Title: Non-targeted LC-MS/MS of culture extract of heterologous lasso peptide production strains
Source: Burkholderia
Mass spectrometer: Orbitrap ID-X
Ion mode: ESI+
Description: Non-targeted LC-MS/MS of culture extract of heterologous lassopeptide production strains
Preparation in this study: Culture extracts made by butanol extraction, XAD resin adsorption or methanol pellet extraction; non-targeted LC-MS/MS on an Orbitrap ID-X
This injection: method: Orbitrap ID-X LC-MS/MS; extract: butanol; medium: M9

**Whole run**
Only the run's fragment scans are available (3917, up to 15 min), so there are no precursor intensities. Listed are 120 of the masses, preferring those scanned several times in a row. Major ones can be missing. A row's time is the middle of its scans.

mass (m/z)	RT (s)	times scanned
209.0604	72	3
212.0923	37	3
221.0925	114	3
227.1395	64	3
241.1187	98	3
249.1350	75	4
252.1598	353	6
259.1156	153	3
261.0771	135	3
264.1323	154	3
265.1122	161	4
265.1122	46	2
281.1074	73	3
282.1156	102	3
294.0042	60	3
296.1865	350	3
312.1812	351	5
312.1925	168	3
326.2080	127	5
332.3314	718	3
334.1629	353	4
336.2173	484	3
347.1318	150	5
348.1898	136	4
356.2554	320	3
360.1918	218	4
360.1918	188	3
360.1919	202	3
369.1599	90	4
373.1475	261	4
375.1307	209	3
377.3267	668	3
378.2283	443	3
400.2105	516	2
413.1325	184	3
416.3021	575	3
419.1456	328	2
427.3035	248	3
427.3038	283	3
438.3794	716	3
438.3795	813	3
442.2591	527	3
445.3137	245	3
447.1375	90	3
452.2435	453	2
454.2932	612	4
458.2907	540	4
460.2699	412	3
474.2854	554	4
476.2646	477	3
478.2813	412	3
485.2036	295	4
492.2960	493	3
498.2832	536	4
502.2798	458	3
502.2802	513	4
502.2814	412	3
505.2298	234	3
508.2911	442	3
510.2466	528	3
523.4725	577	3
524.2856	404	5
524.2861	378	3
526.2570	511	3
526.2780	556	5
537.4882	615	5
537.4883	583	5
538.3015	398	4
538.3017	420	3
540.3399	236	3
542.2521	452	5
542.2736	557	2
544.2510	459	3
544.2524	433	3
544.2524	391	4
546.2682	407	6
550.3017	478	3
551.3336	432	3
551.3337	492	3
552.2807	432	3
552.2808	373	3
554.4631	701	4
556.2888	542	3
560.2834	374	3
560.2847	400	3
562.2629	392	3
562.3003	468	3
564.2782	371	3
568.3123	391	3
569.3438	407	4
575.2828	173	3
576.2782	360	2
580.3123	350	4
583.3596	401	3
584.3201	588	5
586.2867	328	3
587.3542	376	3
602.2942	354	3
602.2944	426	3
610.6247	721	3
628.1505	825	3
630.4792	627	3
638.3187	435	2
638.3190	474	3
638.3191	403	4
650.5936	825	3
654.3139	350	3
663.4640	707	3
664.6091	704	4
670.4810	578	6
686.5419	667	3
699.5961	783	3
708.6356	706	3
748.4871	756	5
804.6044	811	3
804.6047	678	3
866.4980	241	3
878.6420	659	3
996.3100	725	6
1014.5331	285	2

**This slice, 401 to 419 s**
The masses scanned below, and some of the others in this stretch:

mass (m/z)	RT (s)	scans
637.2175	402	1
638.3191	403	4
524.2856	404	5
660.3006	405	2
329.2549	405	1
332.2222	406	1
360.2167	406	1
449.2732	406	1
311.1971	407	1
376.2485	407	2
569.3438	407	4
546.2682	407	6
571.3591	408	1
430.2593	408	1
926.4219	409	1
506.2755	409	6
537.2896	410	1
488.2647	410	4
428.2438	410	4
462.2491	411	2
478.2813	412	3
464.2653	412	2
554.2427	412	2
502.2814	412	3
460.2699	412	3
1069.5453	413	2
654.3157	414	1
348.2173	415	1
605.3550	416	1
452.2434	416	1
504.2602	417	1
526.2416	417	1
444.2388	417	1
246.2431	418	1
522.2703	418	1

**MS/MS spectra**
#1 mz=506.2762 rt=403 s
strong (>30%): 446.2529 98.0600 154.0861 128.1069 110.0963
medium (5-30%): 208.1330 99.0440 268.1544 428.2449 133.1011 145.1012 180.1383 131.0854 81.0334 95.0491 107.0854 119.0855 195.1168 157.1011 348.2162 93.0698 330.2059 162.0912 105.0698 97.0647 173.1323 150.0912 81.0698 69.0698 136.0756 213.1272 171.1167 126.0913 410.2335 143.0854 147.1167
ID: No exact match. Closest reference: a known compound, CC(=O)OC(C)C=CC(=O)NC1CC(C)C(CC=C(C)C=CC2OC(C)(O)CC3(CO3)C2O)OC1C ([M+H-2H2O]+ 472.2694), shifted by +34.0055 (+H2O2). That gives C27H40NO8+. The scaffold is a hypothesis.
Annotated peaks:
- 446.2529 C25H36NO6+
- 428.2449 C25H34NO5+
- 348.2162 C20H30NO4+
- 268.1544 C14H22NO4+
- 208.1330 C12H18NO2+
- 195.1168 C15H15+
- 180.1383 C11H18NO+
- 162.0912 C10H12NO+
- 157.1011 C12H13+
- 154.0861 C8H12NO2+
- 145.1012 C11H13+
- 143.0854 C11H11+
- 131.0854 C10H11+
- 128.1069 C7H14NO+
- 126.0913 C7H12NO+
- 119.0855 C9H11+
- 110.0963 C7H12N+
- 105.0698 C8H9+
- 99.0440 C5H7O2+
- 98.0600 C5H8NO+
- 97.0647 C6H9O+
- 95.0491 C6H7O+
- 93.0698 C7H9+
- 81.0698 C6H9+
- 81.0334 C5H5O+
- 69.0698 C5H9+

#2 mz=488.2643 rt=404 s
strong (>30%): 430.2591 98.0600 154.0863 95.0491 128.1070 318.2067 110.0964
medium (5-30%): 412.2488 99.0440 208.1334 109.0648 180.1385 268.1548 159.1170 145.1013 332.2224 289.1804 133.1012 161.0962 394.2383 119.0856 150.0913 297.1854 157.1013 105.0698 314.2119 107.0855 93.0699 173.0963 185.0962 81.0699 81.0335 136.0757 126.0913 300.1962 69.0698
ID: The ion is C27H38NO7+. Confidence 0.99.
Annotated peaks:
- 430.2591 C25H36NO5+
- 412.2488 C25H34NO4+
- 394.2383 C25H32NO3+
- 332.2224 C20H30NO3+
- 318.2067 C19H28NO3+
- 314.2119 C20H28NO2+
- 300.1962 C19H26NO2+
- 297.1854 C20H25O2+
- 289.1804 C18H25O3+
- 268.1548 C14H22NO4+
- 208.1334 C12H18NO2+
- 185.0962 C13H13O+
- 180.1385 C11H18NO+
- 173.0963 C12H13O+
- 161.0962 C11H13O+
- 159.1170 C12H15+
- 157.1013 C12H13+
- 154.0863 C8H12NO2+
- 150.0913 C9H12NO+
- 145.1013 C11H13+
- 136.0757 C8H10NO+
- 133.1012 C10H13+
- 128.1070 C7H14NO+
- 126.0913 C7H12NO+
- 119.0856 C9H11+
- 110.0964 C7H12N+
- 109.0648 C7H9O+
- 107.0855 C8H11+
- 105.0698 C8H9+
- 99.0440 C5H7O2+
- 98.0600 C5H8NO+
- 95.0491 C6H7O+
- 93.0699 C7H9+
- 81.0699 C6H9+
- 81.0335 C5H5O+
- 69.0698 C5H9+

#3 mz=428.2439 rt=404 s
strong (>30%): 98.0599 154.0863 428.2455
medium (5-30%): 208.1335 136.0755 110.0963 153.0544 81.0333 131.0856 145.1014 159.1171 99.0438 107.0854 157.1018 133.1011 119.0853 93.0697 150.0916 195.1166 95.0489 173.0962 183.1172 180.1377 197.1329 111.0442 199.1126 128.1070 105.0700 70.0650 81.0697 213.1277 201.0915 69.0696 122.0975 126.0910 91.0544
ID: The ion is C25H34NO5+. Confidence 1.00.
Annotated peaks:
- 428.2455 C25H34NO5+ precursor
- 213.1277 C15H17O+
- 208.1335 C12H18NO2+
- 201.0915 C13H13O2+
- 199.1126 C14H15O+
- 197.1329 C15H17+
- 195.1166 C15H15+
- 183.1172 C14H15+
- 180.1377 C11H18NO+
- 173.0962 C12H13O+
- 159.1171 C12H15+
- 157.1018 C12H13+
- 154.0863 C8H12NO2+
- 153.0544 C8H9O3+
- 150.0916 C9H12NO+
- 145.1014 C11H13+
- 136.0755 C8H10NO+
- 133.1011 C10H13+
- 131.0856 C10H11+
- 128.1070 C7H14NO+
- 126.0910 C7H12NO+
- 119.0853 C9H11+
- 111.0442 C6H7O2+
- 110.0963 C7H12N+
- 107.0854 C8H11+
- 105.0700 C8H9+
- 99.0438 C5H7O2+
- 98.0599 C5H8NO+
- 95.0489 C6H7O+
- 93.0697 C7H9+
- 91.0544 C7H7+
- 81.0697 C6H9+
- 81.0333 C5H5O+
- 70.0650 C4H8N+
- 69.0696 C5H9+

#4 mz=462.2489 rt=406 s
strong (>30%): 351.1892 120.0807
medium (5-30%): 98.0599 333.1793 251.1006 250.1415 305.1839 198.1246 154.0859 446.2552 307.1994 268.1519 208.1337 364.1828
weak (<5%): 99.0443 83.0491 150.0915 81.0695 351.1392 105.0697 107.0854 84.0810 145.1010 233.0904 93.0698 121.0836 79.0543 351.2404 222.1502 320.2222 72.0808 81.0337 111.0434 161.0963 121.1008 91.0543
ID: Ion formula probably C25H36NO7+. This scan alone may not settle the call. Confidence 0.90.
Annotated peaks:
- 208.1337 C12H18NO2+
- 154.0859 C8H12NO2+
- 120.0807 C8H10N+
- 99.0443 C5H7O2+
- 98.0599 C5H8NO+

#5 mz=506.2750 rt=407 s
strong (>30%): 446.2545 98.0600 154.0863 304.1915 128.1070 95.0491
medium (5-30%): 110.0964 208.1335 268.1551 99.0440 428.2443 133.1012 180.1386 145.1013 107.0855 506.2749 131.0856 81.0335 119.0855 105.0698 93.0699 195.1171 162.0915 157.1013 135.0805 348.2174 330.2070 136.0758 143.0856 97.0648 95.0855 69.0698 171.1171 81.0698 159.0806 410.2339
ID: Likely formula C27H39NO8 ([M+H]+, ion C27H40NO8+). Confidence 0.83.
Annotated peaks:
- 506.2749 C27H40NO8+ precursor
- 446.2545 C25H36NO6+
- 428.2443 C25H34NO5+
- 410.2339 C25H32NO4+
- 348.2174 C20H30NO4+
- 330.2070 C20H28NO3+
- 304.1915 C18H26NO3+
- 268.1551 C14H22NO4+
- 208.1335 C12H18NO2+
- 195.1171 C15H15+
- 180.1386 C11H18NO+
- 171.1171 C13H15+
- 162.0915 C10H12NO+
- 159.0806 C11H11O+
- 157.1013 C12H13+
- 154.0863 C8H12NO2+
- 145.1013 C11H13+
- 143.0856 C11H11+
- 136.0758 C8H10NO+
- 135.0805 C9H11O+
- 133.1012 C10H13+
- 131.0856 C10H11+
- 128.1070 C7H14NO+
- 119.0855 C9H11+
- 110.0964 C7H12N+
- 107.0855 C8H11+
- 105.0698 C8H9+
- 99.0440 C5H7O2+
- 98.0600 C5H8NO+
- 97.0648 C6H9O+
- 95.0855 C7H11+
- 95.0491 C6H7O+
- 93.0699 C7H9+
- 81.0698 C6H9+
- 81.0335 C5H5O+
- 69.0698 C5H9+

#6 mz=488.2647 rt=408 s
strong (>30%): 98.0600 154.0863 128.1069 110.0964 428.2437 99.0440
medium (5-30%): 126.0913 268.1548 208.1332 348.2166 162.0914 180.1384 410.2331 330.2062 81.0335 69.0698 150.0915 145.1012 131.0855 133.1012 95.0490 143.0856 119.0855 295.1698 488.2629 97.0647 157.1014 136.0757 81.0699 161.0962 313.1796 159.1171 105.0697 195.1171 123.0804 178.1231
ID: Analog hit: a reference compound | CC(=O)OC(C)C=CC(=O)NC1CC(C)C(CC=C(C)C=CC2OC(C)(O)CC3(CO3)C2O)OC1C | [M+H-2H2O]+ | delta +15.9949 | +O. That gives C27H38NO7+. The link is tentative.
Annotated peaks:
- 488.2629 C27H38NO7+ precursor
- 428.2437 C25H34NO5+
- 410.2331 C25H32NO4+
- 348.2166 C20H30NO4+
- 330.2062 C20H28NO3+
- 313.1796 C20H25O3+
- 295.1698 C20H23O2+
- 268.1548 C14H22NO4+
- 208.1332 C12H18NO2+
- 195.1171 C15H15+
- 180.1384 C11H18NO+
- 162.0914 C10H12NO+
- 161.0962 C11H13O+
- 157.1014 C12H13+
- 154.0863 C8H12NO2+
- 145.1012 C11H13+
- 143.0856 C11H11+
- 131.0855 C10H11+
- 128.1069 C7H14NO+
- 126.0913 C7H12NO+
- 119.0855 C9H11+
- 110.0964 C7H12N+
- 105.0697 C8H9+
- 99.0440 C5H7O2+
- 98.0600 C5H8NO+
- 97.0647 C6H9O+
- 95.0490 C6H7O+
- 81.0699 C6H9+
- 81.0335 C5H5O+
- 69.0698 C5H9+

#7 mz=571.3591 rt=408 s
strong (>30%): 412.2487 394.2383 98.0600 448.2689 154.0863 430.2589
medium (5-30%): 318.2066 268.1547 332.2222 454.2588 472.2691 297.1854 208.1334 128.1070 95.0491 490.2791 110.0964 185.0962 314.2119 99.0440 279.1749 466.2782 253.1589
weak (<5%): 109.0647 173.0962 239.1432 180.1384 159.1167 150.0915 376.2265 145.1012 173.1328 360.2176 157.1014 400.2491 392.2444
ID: By mass alone: 154.0863 C8H12NO2+, 128.1070 C7H14NO+, 110.0964 C7H12N+, 99.0440 C5H7O2+, 98.0600 C5H8NO+, 95.0491 C6H7O+.

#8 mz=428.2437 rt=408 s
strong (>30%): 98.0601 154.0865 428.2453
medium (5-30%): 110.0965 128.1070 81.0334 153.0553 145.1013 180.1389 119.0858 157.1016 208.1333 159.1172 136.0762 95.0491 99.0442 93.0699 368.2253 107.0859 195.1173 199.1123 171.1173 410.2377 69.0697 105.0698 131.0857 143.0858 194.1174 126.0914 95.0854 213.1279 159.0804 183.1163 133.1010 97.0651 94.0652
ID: The ion is C25H34NO5+. Confidence 1.00.
Annotated peaks:
- 428.2453 C25H34NO5+ precursor
- 213.1279 C15H17O+
- 208.1333 C12H18NO2+
- 199.1123 C14H15O+
- 195.1173 C15H15+
- 194.1174 C11H16NO2+
- 183.1163 C14H15+
- 180.1389 C11H18NO+
- 171.1173 C13H15+
- 159.1172 C12H15+
- 159.0804 C11H11O+
- 157.1016 C12H13+
- 154.0865 C8H12NO2+
- 153.0553 C8H9O3+
- 145.1013 C11H13+
- 143.0858 C11H11+
- 136.0762 C8H10NO+
- 133.1010 C10H13+
- 131.0857 C10H11+
- 128.1070 C7H14NO+
- 126.0914 C7H12NO+
- 119.0858 C9H11+
- 110.0965 C7H12N+
- 107.0859 C8H11+
- 105.0698 C8H9+
- 99.0442 C5H7O2+
- 98.0601 C5H8NO+
- 97.0651 C6H9O+
- 95.0854 C7H11+
- 95.0491 C6H7O+
- 94.0652 C6H8N+
- 93.0699 C7H9+
- 81.0334 C5H5O+
- 69.0697 C5H9+

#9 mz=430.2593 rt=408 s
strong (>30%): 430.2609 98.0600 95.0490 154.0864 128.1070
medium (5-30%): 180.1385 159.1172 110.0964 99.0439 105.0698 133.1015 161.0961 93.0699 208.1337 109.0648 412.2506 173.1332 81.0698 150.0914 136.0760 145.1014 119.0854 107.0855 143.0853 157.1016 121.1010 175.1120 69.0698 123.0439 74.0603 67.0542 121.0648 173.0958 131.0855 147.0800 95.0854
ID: The ion is C25H36NO5+. Confidence 1.00.
Annotated peaks:
- 430.2609 C25H36NO5+ precursor
- 208.1337 C12H18NO2+
- 180.1385 C11H18NO+
- 175.1120 C12H15O+
- 173.1332 C13H17+
- 173.0958 C12H13O+
- 161.0961 C11H13O+
- 159.1172 C12H15+
- 157.1016 C12H13+
- 154.0864 C8H12NO2+
- 150.0914 C9H12NO+
- 147.0800 C10H11O+
- 145.1014 C11H13+
- 143.0853 C11H11+
- 136.0760 C8H10NO+
- 133.1015 C10H13+
- 131.0855 C10H11+
- 128.1070 C7H14NO+
- 123.0439 C7H7O2+
- 121.1010 C9H13+
- 121.0648 C8H9O+
- 119.0854 C9H11+
- 110.0964 C7H12N+
- 109.0648 C7H9O+
- 107.0855 C8H11+
- 105.0698 C8H9+
- 99.0439 C5H7O2+
- 98.0600 C5H8NO+
- 95.0854 C7H11+
- 95.0490 C6H7O+
- 93.0699 C7H9+
- 81.0698 C6H9+
- 74.0603 C3H8NO+
- 69.0698 C5H9+
- 67.0542 C5H7+

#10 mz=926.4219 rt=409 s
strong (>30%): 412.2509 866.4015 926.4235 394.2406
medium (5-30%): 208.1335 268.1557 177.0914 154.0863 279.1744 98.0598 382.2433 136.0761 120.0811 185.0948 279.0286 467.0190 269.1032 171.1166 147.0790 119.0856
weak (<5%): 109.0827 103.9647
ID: Precursor loses C2H4O2 to 866.4015. By mass alone: 171.1166 C13H15+, 154.0863 C8H12NO2+, 136.0761 C8H10NO+, 120.0811 C8H10N+, 119.0856 C9H11+, 98.0598 C5H8NO+.

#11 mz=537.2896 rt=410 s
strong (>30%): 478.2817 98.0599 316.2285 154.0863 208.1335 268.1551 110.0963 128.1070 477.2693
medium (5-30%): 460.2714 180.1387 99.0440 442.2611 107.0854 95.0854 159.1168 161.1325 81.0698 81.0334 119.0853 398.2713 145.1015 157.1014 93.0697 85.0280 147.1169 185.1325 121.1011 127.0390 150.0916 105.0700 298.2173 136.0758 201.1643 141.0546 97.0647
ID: Likely formula C28H41NO9 ([M+H]+, ion C28H42NO9+). The selected precursor is its M+1 isotope peak. Confidence 0.73.

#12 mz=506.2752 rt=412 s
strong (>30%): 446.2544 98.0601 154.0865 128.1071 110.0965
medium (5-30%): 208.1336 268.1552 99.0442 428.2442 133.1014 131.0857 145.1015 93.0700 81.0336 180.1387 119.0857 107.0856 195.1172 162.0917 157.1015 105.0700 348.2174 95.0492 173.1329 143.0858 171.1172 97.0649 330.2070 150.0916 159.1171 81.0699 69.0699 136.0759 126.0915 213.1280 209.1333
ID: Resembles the [M+H-2H2O]+ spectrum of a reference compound (CC(=O)OC(C)C=CC(=O)NC1CC(C)C(CC=C(C)C=CC2OC(C)(O)CC3(CO3)C2O)OC1C, m/z 472.2694); the precursor differs by +H2O2. That gives C27H40NO8+. The formula is firmer than the structure.
Annotated peaks:
- 446.2544 C25H36NO6+
- 428.2442 C25H34NO5+
- 348.2174 C20H30NO4+
- 268.1552 C14H22NO4+
- 208.1336 C12H18NO2+
- 195.1172 C15H15+
- 180.1387 C11H18NO+
- 162.0917 C10H12NO+
- 157.1015 C12H13+
- 154.0865 C8H12NO2+
- 145.1015 C11H13+
- 143.0858 C11H11+
- 131.0857 C10H11+
- 128.1071 C7H14NO+
- 126.0915 C7H12NO+
- 119.0857 C9H11+
- 110.0965 C7H12N+
- 105.0700 C8H9+
- 99.0442 C5H7O2+
- 98.0601 C5H8NO+
- 97.0649 C6H9O+
- 95.0492 C6H7O+
- 93.0700 C7H9+
- 81.0699 C6H9+
- 81.0336 C5H5O+
- 69.0699 C5H9+

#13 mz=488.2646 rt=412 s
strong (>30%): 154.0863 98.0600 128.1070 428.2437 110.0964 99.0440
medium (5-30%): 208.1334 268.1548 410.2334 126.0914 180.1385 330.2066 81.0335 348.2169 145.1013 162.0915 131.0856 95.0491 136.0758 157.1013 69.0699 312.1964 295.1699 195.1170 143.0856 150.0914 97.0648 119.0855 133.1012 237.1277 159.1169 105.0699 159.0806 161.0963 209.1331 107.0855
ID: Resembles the [M+H-2H2O]+ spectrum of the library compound (CC(=O)OC(C)C=CC(=O)NC1CC(C)C(CC=C(C)C=CC2OC(C)(O)CC3(CO3)C2O)OC1C, m/z 472.2694); the precursor differs by +O. Ion formula C27H38NO7+. Treat the relationship as a lead only.
Annotated peaks:
- 428.2437 C25H34NO5+
- 410.2334 C25H32NO4+
- 348.2169 C20H30NO4+
- 330.2066 C20H28NO3+
- 295.1699 C20H23O2+
- 268.1548 C14H22NO4+
- 237.1277 C17H17O+
- 208.1334 C12H18NO2+
- 195.1170 C15H15+
- 180.1385 C11H18NO+
- 162.0915 C10H12NO+
- 161.0963 C11H13O+
- 159.0806 C11H11O+
- 157.1013 C12H13+
- 154.0863 C8H12NO2+
- 145.1013 C11H13+
- 143.0856 C11H11+
- 131.0856 C10H11+
- 128.1070 C7H14NO+
- 126.0914 C7H12NO+
- 119.0855 C9H11+
- 110.0964 C7H12N+
- 105.0699 C8H9+
- 99.0440 C5H7O2+
- 98.0600 C5H8NO+
- 97.0648 C6H9O+
- 95.0491 C6H7O+
- 81.0335 C5H5O+
- 69.0699 C5H9+

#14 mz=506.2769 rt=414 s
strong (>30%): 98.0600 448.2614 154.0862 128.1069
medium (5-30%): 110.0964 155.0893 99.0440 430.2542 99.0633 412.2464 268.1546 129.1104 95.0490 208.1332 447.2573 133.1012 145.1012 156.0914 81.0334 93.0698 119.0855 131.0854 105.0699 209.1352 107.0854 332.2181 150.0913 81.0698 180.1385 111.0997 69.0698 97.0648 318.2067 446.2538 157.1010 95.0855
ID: Likely formula C27H39NO8 ([M+H]+, ion C27H40NO8+). Confidence 0.85.
Annotated peaks:
- 446.2538 C25H36NO6+
- 412.2464 C25H34NO4+
- 318.2067 C19H28NO3+
- 268.1546 C14H22NO4+
- 208.1332 C12H18NO2+
- 180.1385 C11H18NO+
- 157.1010 C12H13+
- 154.0862 C8H12NO2+
- 150.0913 C9H12NO+
- 145.1012 C11H13+
- 133.1012 C10H13+
- 131.0854 C10H11+
- 128.1069 C7H14NO+
- 119.0855 C9H11+
- 110.0964 C7H12N+
- 107.0854 C8H11+
- 105.0699 C8H9+
- 99.0440 C5H7O2+
- 98.0600 C5H8NO+
- 97.0648 C6H9O+
- 95.0855 C7H11+
- 95.0490 C6H7O+
- 93.0698 C7H9+
- 81.0698 C6H9+
- 81.0334 C5H5O+
- 69.0698 C5H9+

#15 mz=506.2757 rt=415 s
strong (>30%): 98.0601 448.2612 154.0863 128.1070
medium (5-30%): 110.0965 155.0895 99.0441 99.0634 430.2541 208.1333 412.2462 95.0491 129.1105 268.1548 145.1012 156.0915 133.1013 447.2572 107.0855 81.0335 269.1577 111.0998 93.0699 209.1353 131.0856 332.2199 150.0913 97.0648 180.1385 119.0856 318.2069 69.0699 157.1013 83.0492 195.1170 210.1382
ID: Likely formula C27H39NO8 ([M+H]+, ion C27H40NO8+). Confidence 0.85.
Annotated peaks:
- 412.2462 C25H34NO4+
- 318.2069 C19H28NO3+
- 268.1548 C14H22NO4+
- 208.1333 C12H18NO2+
- 195.1170 C15H15+
- 180.1385 C11H18NO+
- 157.1013 C12H13+
- 154.0863 C8H12NO2+
- 150.0913 C9H12NO+
- 145.1012 C11H13+
- 133.1013 C10H13+
- 131.0856 C10H11+
- 128.1070 C7H14NO+
- 119.0856 C9H11+
- 110.0965 C7H12N+
- 107.0855 C8H11+
- 99.0441 C5H7O2+
- 98.0601 C5H8NO+
- 97.0648 C6H9O+
- 95.0491 C6H7O+
- 93.0699 C7H9+
- 83.0492 C5H7O+
- 81.0335 C5H5O+
- 69.0699 C5H9+

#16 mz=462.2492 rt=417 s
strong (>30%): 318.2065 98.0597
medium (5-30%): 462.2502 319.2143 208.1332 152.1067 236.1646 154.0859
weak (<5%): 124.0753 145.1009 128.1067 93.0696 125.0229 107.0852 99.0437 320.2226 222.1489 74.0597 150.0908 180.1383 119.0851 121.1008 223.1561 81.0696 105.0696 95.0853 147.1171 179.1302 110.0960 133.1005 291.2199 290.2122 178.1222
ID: The ion is C25H36NO7+. Confidence 0.99.
Annotated peaks:
- 462.2502 C25H36NO7+ precursor
- 319.2143 C19H29NO3+•
- 318.2065 C19H28NO3+
- 236.1646 C14H22NO2+
- 208.1332 C12H18NO2+
- 154.0859 C8H12NO2+
- 152.1067 C9H14NO+
- 145.1009 C11H13+
- 124.0753 C7H10NO+
- 98.0597 C5H8NO+

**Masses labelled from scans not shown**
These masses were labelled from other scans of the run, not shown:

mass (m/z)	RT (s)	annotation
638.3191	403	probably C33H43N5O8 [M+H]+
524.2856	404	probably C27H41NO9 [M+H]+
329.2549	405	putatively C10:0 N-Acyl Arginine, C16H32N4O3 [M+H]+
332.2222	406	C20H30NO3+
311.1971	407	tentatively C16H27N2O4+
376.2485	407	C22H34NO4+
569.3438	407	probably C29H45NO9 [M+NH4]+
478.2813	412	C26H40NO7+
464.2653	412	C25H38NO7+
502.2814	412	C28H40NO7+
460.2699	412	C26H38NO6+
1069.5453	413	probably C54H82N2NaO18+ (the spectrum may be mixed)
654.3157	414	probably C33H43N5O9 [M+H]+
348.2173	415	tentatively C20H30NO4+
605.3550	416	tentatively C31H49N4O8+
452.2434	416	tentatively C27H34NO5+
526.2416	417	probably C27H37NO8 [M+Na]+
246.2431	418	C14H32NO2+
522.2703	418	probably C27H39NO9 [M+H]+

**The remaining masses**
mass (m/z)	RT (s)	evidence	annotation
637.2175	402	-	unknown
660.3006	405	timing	probably [M+Na]+ of the molecule that gives 638.3191 (C33H43N5O8)
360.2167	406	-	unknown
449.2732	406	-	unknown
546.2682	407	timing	probably [M+Na]+ of the molecule that gives 524.2856 (C27H41NO9)
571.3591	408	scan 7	unknown
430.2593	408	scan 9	C25H36NO5+
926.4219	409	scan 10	unknown
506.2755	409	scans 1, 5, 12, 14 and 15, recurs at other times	probably C27H39NO8 [M+H]+ (perhaps background, or a peak's tail)
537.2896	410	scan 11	perhaps an isotope peak of C28H42NO9+
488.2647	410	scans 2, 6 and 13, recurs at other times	C27H38NO7+ (perhaps background, or a peak's tail)
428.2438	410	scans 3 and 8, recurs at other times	C25H34NO5+ (perhaps background, or a peak's tail)
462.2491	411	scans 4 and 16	tentatively C25H36NO7+
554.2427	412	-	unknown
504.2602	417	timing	probably [M+H-H2O]+ of the molecule that gives 522.2703 (C27H39NO9)
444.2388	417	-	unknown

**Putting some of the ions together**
- At 403 s, 2 masses probably come from one molecule, C33H43N5O8: 638.3191 [M+H]+ and 660.3006 [M+Na]+.
- At 404 s, 2 masses probably come from one molecule, C27H41NO9: 524.2856 [M+H]+ and 546.2682 [M+Na]+.
- At 418 s, 2 masses probably come from one molecule, C27H39NO9: 522.2703 [M+H]+ and 504.2602 [M+H-H2O]+.